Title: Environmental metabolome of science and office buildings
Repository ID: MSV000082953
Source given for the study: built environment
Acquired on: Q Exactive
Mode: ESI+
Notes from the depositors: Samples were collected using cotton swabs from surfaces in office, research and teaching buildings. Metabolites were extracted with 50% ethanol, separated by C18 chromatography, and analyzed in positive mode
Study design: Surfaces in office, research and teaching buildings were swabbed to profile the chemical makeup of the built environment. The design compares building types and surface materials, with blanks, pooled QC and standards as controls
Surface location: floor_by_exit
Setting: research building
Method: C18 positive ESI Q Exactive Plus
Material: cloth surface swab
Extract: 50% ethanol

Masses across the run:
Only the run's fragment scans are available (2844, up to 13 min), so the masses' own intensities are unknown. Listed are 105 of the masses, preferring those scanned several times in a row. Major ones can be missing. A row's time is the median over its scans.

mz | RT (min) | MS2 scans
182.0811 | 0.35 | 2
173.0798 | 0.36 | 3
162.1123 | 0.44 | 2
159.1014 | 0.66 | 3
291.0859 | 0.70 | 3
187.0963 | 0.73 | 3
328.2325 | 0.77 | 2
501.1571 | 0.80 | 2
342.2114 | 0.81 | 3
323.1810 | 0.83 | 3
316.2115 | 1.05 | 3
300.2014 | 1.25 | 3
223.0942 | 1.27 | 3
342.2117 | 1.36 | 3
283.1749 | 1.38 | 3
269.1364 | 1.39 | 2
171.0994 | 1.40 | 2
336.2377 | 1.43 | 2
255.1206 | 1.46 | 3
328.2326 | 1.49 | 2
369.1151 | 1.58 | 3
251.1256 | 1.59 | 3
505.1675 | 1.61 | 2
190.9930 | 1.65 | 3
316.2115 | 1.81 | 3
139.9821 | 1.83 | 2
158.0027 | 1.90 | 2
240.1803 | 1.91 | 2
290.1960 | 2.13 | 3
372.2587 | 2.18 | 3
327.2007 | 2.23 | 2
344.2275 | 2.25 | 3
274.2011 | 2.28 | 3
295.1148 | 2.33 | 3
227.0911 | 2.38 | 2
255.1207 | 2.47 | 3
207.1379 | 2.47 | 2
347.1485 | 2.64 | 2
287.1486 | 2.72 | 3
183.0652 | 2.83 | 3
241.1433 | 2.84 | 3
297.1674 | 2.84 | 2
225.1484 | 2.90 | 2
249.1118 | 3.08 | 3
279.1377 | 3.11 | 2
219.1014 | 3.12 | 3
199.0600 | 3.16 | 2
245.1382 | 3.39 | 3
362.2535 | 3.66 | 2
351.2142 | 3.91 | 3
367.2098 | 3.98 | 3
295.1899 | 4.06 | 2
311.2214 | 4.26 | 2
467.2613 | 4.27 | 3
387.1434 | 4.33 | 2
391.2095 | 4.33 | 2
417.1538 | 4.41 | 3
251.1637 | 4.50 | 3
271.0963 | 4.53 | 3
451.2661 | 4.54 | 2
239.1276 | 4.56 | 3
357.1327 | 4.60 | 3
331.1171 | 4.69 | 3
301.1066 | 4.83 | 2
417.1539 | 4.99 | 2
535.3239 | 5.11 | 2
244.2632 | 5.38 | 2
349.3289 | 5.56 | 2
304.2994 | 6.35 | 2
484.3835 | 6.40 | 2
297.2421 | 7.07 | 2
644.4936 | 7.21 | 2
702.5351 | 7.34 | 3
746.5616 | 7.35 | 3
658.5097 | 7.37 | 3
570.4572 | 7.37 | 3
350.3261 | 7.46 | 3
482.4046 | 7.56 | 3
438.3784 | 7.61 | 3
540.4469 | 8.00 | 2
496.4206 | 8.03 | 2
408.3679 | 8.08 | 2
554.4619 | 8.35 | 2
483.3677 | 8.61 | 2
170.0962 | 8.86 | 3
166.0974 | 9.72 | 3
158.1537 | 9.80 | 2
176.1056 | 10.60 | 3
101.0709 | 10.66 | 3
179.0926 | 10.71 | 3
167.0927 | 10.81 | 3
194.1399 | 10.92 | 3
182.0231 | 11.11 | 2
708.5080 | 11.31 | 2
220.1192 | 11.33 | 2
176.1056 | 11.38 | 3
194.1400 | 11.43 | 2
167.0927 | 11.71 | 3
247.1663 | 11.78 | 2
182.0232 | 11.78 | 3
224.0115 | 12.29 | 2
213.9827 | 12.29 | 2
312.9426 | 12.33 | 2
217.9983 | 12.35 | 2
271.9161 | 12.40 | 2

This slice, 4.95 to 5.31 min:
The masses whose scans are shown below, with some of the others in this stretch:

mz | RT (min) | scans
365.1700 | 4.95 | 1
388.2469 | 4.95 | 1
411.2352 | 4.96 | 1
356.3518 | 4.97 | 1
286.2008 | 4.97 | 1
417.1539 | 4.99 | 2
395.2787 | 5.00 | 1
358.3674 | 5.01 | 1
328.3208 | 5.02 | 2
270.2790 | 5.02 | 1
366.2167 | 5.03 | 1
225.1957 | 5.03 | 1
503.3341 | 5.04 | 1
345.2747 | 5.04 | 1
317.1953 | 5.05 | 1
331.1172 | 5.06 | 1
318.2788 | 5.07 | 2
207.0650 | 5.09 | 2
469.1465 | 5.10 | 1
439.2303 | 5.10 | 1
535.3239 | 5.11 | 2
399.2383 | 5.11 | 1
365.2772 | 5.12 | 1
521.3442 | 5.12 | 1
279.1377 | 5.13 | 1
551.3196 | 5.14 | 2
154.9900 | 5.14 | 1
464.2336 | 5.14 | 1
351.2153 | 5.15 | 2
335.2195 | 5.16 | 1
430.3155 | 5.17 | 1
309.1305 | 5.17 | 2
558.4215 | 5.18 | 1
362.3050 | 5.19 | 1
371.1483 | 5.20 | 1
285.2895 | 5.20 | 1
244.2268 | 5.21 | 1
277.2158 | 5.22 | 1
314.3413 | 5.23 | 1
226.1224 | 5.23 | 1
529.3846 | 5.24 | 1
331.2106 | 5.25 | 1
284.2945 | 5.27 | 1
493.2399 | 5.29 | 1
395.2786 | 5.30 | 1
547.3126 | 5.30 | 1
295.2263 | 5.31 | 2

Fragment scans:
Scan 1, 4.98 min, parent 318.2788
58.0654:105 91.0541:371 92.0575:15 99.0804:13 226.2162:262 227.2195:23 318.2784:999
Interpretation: Ion formula C21H36NO+; adduct and structure open. (p = 1.00). Class: Benzene and substituted derivatives.
Fragment ions: 58.0654 C3H8N+ | 91.0541 C7H7+ | 226.2162 C14H28NO+ | 318.2784 C21H36NO+ (precursor)

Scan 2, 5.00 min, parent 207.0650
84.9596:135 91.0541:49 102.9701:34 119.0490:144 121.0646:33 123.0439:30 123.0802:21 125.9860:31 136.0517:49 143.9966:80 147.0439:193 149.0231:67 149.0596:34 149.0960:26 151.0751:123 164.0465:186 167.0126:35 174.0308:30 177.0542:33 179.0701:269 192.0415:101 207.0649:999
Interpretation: Ion formula C11H11O4+; adduct and structure open. (p = 1.00).
Fragment ions: 91.0541 C7H7+ | 119.0490 C8H7O+ | 121.0646 C8H9O+ | 123.0439 C7H7O2+ | 123.0802 C8H11O+ | 136.0517 C8H8O2+• | 147.0439 C9H7O2+ | 149.0231 C8H5O3+ | 149.0596 C9H9O2+ | 151.0751 C9H11O2+ | 164.0465 C9H8O3+• | 174.0308 C10H6O3+• | 177.0542 C10H9O3+ | 179.0701 C10H11O3+ | 192.0415 C10H8O4+• | 207.0649 C11H11O4+ (precursor)

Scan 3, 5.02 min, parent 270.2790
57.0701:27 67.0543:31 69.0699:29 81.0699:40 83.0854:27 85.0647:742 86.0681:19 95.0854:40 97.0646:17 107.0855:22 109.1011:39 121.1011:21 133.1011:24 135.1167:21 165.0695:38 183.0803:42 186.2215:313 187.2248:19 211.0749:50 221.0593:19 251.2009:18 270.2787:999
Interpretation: Tentative composition C17H36NO+. May be an in-source fragment. (p = 0.82).
Fragment ions: 67.0543 C5H7+ | 81.0699 C6H9+ | 85.0647 C5H9O+ | 95.0854 C7H11+ | 109.1011 C8H13+ | 186.2215 C12H28N+ | 270.2787 C17H36NO+ (precursor)

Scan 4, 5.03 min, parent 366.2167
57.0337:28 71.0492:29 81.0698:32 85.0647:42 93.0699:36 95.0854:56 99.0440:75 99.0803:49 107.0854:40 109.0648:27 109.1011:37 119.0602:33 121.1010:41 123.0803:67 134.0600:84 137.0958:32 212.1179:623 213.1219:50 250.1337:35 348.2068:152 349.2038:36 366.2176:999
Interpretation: C22H28N3O2+; most likely C22H27N3O2 as [M+H]+. No structure assigned. (p = 0.83).
Fragment ions: 57.0337 C3H5O+ | 71.0492 C4H7O+ | 81.0698 C6H9+ | 85.0647 C5H9O+ | 93.0699 C7H9+ | 95.0854 C7H11+ | 99.0440 C5H7O2+ | 99.0803 C6H11O+ | 107.0854 C8H11+ | 109.0648 C7H9O+ | 109.1011 C8H13+ | 119.0602 C7H7N2+ | 121.1010 C9H13+ | 123.0803 C8H11O+ | 134.0600 C8H8NO+ | 137.0958 C9H13O+ | 212.1179 C13H14N3+ | 250.1337 C16H16N3+ | 348.2068 C22H26N3O+ | 366.2176 C22H28N3O2+ (precursor)

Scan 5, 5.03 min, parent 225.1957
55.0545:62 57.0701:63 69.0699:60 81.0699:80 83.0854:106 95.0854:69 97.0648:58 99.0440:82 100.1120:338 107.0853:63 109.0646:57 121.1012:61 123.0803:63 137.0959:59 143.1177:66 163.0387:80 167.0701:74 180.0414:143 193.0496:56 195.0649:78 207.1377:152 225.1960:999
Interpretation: [M+H]+ of C13H24N2O; best candidate, uncertain: Dicyclohexylurea, O=C(NC1CCCCC1)NC1CCCCC1. (p = 0.65).
Fragment ions: 55.0545 C4H7+ | 57.0701 C4H9+ | 69.0699 C5H9+ | 81.0699 C6H9+ | 83.0854 C6H11+ | 95.0854 C7H11+ | 97.0648 C6H9O+ | 100.1120 C6H14N+ | 107.0853 C8H11+ | 109.0646 C7H9O+ | 121.1012 C9H13+ | 123.0803 C8H11O+ | 137.0959 C9H13O+ | 143.1177 C7H15N2O+ | 225.1960 C13H25N2O+ (precursor)
Structure candidates for C13H24N2O [M+H]+, most likely first: Dicyclohexylurea, O=C(NC1CCCCC1)NC1CCCCC1 0.65 | something else 0.35

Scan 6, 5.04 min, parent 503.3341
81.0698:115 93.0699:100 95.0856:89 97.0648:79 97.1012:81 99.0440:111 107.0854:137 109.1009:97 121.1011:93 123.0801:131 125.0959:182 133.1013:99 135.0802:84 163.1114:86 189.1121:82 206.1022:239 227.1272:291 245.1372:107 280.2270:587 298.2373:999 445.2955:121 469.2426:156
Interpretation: By mass alone: 163.1114 C11H15O+, 135.0802 C9H11O+, 133.1013 C10H13+, 125.0959 C8H13O+, 123.0801 C8H11O+, 121.1011 C9H13+, 109.1009 C8H13+, 107.0854 C8H11+, 99.0440 C5H7O2+, 97.1012 C7H13+, 97.0648 C6H9O+, 95.0856 C7H11+, 93.0699 C7H9+, 81.0698 C6H9+.

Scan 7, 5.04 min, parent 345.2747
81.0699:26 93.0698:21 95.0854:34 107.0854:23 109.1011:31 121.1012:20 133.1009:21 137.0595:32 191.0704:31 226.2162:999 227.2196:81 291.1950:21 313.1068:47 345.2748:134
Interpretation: [M+H]+ of C18H36N2O4; a weak lead is CCCCCCCCCCCC(=O)NCCN(CCO)CC(=O)O or something close to it. (p = 0.62). Class: Carboxylic acids and derivatives.
Fragment ions: 226.2162 C14H28NO+ | 345.2748 C18H37N2O4+ (precursor)

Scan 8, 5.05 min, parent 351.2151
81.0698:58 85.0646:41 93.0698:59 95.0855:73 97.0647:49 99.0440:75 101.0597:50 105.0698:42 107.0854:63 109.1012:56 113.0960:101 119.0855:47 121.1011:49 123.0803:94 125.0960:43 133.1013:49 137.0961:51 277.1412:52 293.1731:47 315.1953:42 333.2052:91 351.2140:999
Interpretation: Neutral losses: H2O to 333.2052. By mass alone: 137.0961 C9H13O+, 133.1013 C10H13+, 125.0960 C8H13O+, 123.0803 C8H11O+, 121.1011 C9H13+, 119.0855 C9H11+, 113.0960 C7H13O+, 109.1012 C8H13+, 107.0854 C8H11+, 105.0698 C8H9+, 101.0597 C5H9O2+, 99.0440 C5H7O2+, 97.0647 C6H9O+, 95.0855 C7H11+, 93.0698 C7H9+, 85.0646 C5H9O+, 81.0698 C6H9+.

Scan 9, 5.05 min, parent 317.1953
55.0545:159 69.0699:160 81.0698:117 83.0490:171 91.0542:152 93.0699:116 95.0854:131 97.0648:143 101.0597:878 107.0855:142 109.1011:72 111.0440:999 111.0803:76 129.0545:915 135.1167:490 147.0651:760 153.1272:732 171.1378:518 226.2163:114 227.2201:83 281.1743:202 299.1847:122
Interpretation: C16H29O6+; most likely C16H28O6 as [M+H]+. No structure assigned. (p = 0.97).
Fragment ions: 55.0545 C4H7+ | 69.0699 C5H9+ | 81.0698 C6H9+ | 83.0490 C5H7O+ | 91.0542 C7H7+ | 93.0699 C7H9+ | 95.0854 C7H11+ | 97.0648 C6H9O+ | 101.0597 C5H9O2+ | 107.0855 C8H11+ | 109.1011 C8H13+ | 111.0440 C6H7O2+ | 111.0803 C7H11O+ | 129.0545 C6H9O3+ | 135.1167 C10H15+ | 147.0651 C6H11O4+ | 153.1272 C10H17O+ | 171.1378 C10H19O2+ | 281.1743 C16H25O4+ | 299.1847 C16H27O5+

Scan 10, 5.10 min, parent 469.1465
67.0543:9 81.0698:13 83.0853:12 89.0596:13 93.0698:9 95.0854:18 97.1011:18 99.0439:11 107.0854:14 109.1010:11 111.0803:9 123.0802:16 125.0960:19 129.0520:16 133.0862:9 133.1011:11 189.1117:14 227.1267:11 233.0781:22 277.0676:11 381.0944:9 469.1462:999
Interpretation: Tentative composition C23H26NaO9+. (p = 0.67).
Fragment ions: 67.0543 C5H7+ | 81.0698 C6H9+ | 83.0853 C6H11+ | 89.0596 C4H9O2+ | 93.0698 C7H9+ | 95.0854 C7H11+ | 97.1011 C7H13+ | 99.0439 C5H7O2+ | 107.0854 C8H11+ | 109.1010 C8H13+ | 111.0803 C7H11O+ | 123.0802 C8H11O+ | 125.0960 C8H13O+ | 129.0520 C4H10NaO3+ | 133.0862 C6H13O3+ | 133.1011 C10H13+ | 189.1117 C9H17O4+ | 227.1267 C12H19O4+ | 233.0781 C11H14NaO4+ | 277.0676 C12H14NaO6+ | 381.0944 C19H18NaO7+ | 469.1462 C23H26NaO9+ (precursor)

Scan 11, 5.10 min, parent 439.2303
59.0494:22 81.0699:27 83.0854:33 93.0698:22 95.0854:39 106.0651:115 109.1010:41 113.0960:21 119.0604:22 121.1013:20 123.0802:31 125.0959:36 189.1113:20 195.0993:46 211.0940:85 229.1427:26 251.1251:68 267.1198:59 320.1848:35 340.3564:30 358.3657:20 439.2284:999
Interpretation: C21H36NaO8+; most likely C21H36O8 as [M+Na]+. No structure assigned. (p = 0.93).
Fragment ions: 59.0494 C3H7O+ | 81.0699 C6H9+ | 83.0854 C6H11+ | 93.0698 C7H9+ | 95.0854 C7H11+ | 109.1010 C8H13+ | 113.0960 C7H13O+ | 121.1013 C9H13+ | 123.0802 C8H11O+ | 125.0959 C8H13O+ | 189.1113 C9H17O4+ | 195.0993 C9H16NaO3+ | 211.0940 C9H16NaO4+ | 229.1427 C12H21O4+ | 251.1251 C12H20NaO4+ | 267.1198 C12H20NaO5+ | 439.2284 C21H36NaO8+ (precursor)

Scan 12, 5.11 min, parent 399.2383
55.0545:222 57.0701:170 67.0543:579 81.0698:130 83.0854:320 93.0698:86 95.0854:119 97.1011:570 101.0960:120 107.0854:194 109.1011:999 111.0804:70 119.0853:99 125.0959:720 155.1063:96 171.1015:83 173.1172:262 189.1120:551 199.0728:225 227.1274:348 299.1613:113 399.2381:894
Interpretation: C21H35O7+; most likely C21H34O7 as [M+H]+. No structure assigned. This scan alone may not settle the call. (p = 0.77).
Fragment ions: 55.0545 C4H7+ | 57.0701 C4H9+ | 67.0543 C5H7+ | 81.0698 C6H9+ | 83.0854 C6H11+ | 93.0698 C7H9+ | 95.0854 C7H11+ | 97.1011 C7H13+ | 101.0960 C6H13O+ | 107.0854 C8H11+ | 109.1011 C8H13+ | 111.0804 C7H11O+ | 119.0853 C9H11+ | 125.0959 C8H13O+ | 155.1063 C9H15O2+ | 171.1015 C9H15O3+ | 173.1172 C9H17O3+ | 189.1120 C9H17O4+ | 227.1274 C12H19O4+ | 399.2381 C21H35O7+ (precursor)

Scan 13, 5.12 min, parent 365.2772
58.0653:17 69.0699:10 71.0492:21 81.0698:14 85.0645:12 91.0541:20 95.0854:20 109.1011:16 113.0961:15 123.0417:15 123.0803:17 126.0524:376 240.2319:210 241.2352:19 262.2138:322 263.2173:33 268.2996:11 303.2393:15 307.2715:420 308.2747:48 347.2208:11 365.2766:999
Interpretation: Likely Lauramidopropyl betaine, CCCCCCCCCCCC(=O)NCCC[N+](C)(C)CC(=O)[O-] or a close isomer (C19H38N2O3, [M+Na]+). (p = 0.84).
Fragment ions: 58.0653 C3H8N+ | 71.0492 C4H7O+ | 91.0541 C7H7+ | 95.0854 C7H11+ | 123.0803 C8H11O+ | 126.0524 C4H9NNaO2+ | 240.2319 C15H30NO+ | 262.2138 C15H29NNaO+ | 307.2715 C17H36N2NaO+ | 365.2766 C19H38N2NaO3+ (precursor)

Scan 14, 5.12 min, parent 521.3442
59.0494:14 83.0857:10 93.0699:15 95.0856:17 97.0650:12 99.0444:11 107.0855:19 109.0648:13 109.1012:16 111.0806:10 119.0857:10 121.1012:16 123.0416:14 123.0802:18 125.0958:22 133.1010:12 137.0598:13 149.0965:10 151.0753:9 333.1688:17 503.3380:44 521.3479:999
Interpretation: By mass alone: 151.0753 C9H11O2+, 137.0598 C8H9O2+, 133.1010 C10H13+, 125.0958 C8H13O+, 123.0802 C8H11O+, 121.1012 C9H13+, 119.0857 C9H11+, 111.0806 C7H11O+, 109.1012 C8H13+, 109.0648 C7H9O+, 107.0855 C8H11+, 99.0444 C5H7O2+, 97.0650 C6H9O+, 95.0856 C7H11+, 93.0699 C7H9+, 83.0857 C6H11+, 59.0494 C3H7O+.

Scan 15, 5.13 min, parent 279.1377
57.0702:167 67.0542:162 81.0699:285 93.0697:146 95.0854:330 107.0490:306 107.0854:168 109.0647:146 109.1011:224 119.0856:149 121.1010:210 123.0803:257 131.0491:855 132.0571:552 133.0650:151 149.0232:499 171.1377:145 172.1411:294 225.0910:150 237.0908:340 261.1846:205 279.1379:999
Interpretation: Tentative composition C19H19O2+. (p = 0.72).
Fragment ions: 57.0702 C4H9+ | 67.0542 C5H7+ | 81.0699 C6H9+ | 93.0697 C7H9+ | 95.0854 C7H11+ | 107.0490 C7H7O+ | 107.0854 C8H11+ | 109.0647 C7H9O+ | 109.1011 C8H13+ | 119.0856 C9H11+ | 121.1010 C9H13+ | 123.0803 C8H11O+ | 131.0491 C9H7O+ | 132.0571 C9H8O+• | 133.0650 C9H9O+ | 225.0910 C15H13O2+ | 237.0908 C16H13O2+ | 279.1379 C19H19O2+ (precursor)

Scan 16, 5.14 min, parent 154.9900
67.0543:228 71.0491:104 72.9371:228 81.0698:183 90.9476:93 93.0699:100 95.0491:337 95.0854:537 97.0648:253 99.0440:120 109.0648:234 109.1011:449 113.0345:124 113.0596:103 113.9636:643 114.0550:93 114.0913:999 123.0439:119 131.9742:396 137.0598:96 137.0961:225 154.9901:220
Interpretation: Probably not a sample metabolite as such: iron adduct ion, FeC4H7N2O+. This scan alone may not settle the call. (p = 0.87)

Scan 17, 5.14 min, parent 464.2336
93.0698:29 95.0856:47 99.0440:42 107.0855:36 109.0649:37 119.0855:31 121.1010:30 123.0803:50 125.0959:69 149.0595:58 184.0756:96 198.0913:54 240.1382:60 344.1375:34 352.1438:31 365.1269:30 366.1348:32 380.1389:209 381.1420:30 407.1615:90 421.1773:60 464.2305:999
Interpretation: By mass alone: 125.0959 C8H13O+, 123.0803 C8H11O+, 121.1010 C9H13+, 119.0855 C9H11+, 109.0649 C7H9O+, 107.0855 C8H11+, 99.0440 C5H7O2+, 95.0856 C7H11+, 93.0698 C7H9+.

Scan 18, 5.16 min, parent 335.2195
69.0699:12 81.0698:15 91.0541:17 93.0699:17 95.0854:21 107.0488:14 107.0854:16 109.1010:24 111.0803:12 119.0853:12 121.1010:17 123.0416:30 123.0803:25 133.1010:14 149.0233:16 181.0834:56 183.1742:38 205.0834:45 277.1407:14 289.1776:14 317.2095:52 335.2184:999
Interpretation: Tentative composition C18H32NaO4+. This scan alone may not settle the call. (p = 0.76).
Fragment ions: 69.0699 C5H9+ | 81.0698 C6H9+ | 91.0541 C7H7+ | 93.0699 C7H9+ | 95.0854 C7H11+ | 107.0488 C7H7O+ | 107.0854 C8H11+ | 109.1010 C8H13+ | 111.0803 C7H11O+ | 119.0853 C9H11+ | 121.1010 C9H13+ | 123.0416 C5H8NaO2+ | 123.0803 C8H11O+ | 133.1010 C10H13+ | 181.0834 C8H14NaO3+ | 183.1742 C12H23O+ | 205.0834 C10H14NaO3+ | 277.1407 C14H22NaO4+ | 289.1776 C16H26NaO3+ | 335.2184 C18H32NaO4+ (precursor)

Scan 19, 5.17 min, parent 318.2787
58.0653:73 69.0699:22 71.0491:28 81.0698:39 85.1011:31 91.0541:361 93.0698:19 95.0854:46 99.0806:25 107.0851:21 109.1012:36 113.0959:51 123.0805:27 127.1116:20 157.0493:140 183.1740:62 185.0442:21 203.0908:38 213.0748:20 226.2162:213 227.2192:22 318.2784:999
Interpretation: C21H36NO+; most likely C21H36NO as [M]+. No structure assigned. (p = 0.89). Class: Benzene and substituted derivatives.
Fragment ions: 58.0653 C3H8N+ | 69.0699 C5H9+ | 71.0491 C4H7O+ | 81.0698 C6H9+ | 85.1011 C6H13+ | 91.0541 C7H7+ | 93.0698 C7H9+ | 95.0854 C7H11+ | 99.0806 C6H11O+ | 107.0851 C8H11+ | 109.1012 C8H13+ | 113.0959 C7H13O+ | 123.0805 C8H11O+ | 127.1116 C8H15O+ | 183.1740 C12H23O+ | 226.2162 C14H28NO+ | 318.2784 C21H36NO+ (precursor)
Structure candidates for C21H36NO [M]+, most likely first: CC(=O)CCCCCCCCCC[N+](C)(C)Cc1ccccc1 (in silico) 0.18 | something else 0.82

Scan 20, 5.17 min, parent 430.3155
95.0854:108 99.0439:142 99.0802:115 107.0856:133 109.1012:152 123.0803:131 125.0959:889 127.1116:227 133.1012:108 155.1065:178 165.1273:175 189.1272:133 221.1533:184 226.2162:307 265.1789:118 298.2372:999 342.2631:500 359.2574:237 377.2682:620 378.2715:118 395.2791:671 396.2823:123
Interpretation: Ion formula C23H44NO6+; adduct and structure open. (p = 0.97).
Fragment ions: 95.0854 C7H11+ | 99.0439 C5H7O2+ | 99.0802 C6H11O+ | 107.0856 C8H11+ | 109.1012 C8H13+ | 123.0803 C8H11O+ | 125.0959 C8H13O+ | 127.1116 C8H15O+ | 133.1012 C10H13+ | 155.1065 C9H15O2+ | 165.1273 C11H17O+ | 189.1272 C13H17O+ | 221.1533 C14H21O2+ | 226.2162 C14H28NO+ | 298.2372 C17H32NO3+ | 342.2631 C19H36NO4+ | 359.2574 C23H35O3+ | 377.2682 C23H37O4+ | 395.2791 C23H39O5+

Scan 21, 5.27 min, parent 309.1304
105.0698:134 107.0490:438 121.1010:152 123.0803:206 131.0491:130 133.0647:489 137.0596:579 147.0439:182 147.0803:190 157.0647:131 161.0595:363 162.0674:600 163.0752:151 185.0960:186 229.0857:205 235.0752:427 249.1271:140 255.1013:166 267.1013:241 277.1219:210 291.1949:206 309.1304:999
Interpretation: [M+Na]+ of C14H22O6; best candidate, uncertain: C=C(C)C(=O)OCCOCCOCCOC(=O)C(=C)C. Another ion of the same compound would help confirm this. (p = 0.63).
Fragment ions: 105.0698 C8H9+ | 107.0490 C7H7O+ | 121.1010 C9H13+ | 123.0803 C8H11O+ | 131.0491 C9H7O+ | 133.0647 C9H9O+ | 137.0596 C8H9O2+ | 147.0439 C9H7O2+ | 147.0803 C10H11O+ | 157.0647 C11H9O+ | 161.0595 C10H9O2+ | 162.0674 C10H10O2+• | 163.0752 C10H11O2+ | 185.0960 C13H13O+ | 309.1304 C14H22NaO6+ (precursor)

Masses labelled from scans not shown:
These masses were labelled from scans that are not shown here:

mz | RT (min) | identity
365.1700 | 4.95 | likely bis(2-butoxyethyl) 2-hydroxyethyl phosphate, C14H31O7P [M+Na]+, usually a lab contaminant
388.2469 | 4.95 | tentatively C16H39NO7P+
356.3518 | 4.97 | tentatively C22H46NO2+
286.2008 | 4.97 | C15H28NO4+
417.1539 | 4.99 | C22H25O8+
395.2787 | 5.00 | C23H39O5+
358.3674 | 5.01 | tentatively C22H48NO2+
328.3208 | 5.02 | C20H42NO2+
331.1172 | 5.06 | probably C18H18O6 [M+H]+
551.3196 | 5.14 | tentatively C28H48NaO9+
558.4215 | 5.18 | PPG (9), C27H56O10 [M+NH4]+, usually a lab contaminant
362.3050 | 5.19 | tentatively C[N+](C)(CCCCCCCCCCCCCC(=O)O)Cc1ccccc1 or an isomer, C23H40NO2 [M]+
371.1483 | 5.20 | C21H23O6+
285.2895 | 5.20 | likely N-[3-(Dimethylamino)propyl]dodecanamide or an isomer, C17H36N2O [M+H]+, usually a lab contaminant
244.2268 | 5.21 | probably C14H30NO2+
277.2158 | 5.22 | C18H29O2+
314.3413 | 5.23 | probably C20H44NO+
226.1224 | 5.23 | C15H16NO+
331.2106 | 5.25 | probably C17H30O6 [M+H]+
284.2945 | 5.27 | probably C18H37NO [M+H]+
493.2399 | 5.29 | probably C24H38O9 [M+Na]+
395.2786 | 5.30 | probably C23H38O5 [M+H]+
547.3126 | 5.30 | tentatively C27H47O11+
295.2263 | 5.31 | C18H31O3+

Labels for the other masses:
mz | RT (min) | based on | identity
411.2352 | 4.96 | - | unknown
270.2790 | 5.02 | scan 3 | tentatively C17H36NO+
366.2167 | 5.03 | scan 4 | probably C22H27N3O2 [M+H]+
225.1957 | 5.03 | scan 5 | tentatively Dicyclohexylurea, C13H24N2O [M+H]+, usually a lab contaminant
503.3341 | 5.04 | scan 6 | unknown
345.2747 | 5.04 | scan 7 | tentatively CCCCCCCCCCCC(=O)NCCN(CCO)CC(=O)O or an isomer, C18H36N2O4 [M+H]+, usually a lab contaminant
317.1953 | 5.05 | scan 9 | probably C16H28O6 [M+H]+
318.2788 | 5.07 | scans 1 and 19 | probably C21H36NO [M]+
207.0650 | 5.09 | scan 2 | C11H11O4+
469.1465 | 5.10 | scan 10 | tentatively C23H26NaO9+
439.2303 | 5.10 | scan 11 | probably C21H36O8 [M+Na]+
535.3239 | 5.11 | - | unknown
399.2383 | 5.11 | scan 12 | probably C21H34O7 [M+H]+
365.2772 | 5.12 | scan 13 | likely Lauramidopropyl betaine or an isomer, C19H38N2O3 [M+Na]+, usually a lab contaminant
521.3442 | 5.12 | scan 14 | unknown
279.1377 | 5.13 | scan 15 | tentatively C19H19O2+
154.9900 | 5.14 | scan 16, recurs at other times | probably an iron adduct ion (perhaps background, or a peak's tail)
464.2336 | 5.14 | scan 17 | unknown
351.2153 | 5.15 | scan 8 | unknown
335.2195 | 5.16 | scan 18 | tentatively C18H32NaO4+
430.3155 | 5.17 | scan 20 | C23H44NO6+
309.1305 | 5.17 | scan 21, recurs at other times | tentatively C=C(C)C(=O)OCCOCCOCCOC(=O)C(=C)C, C14H22O6 [M+Na]+, usually a lab contaminant (perhaps background, or a peak's tail)
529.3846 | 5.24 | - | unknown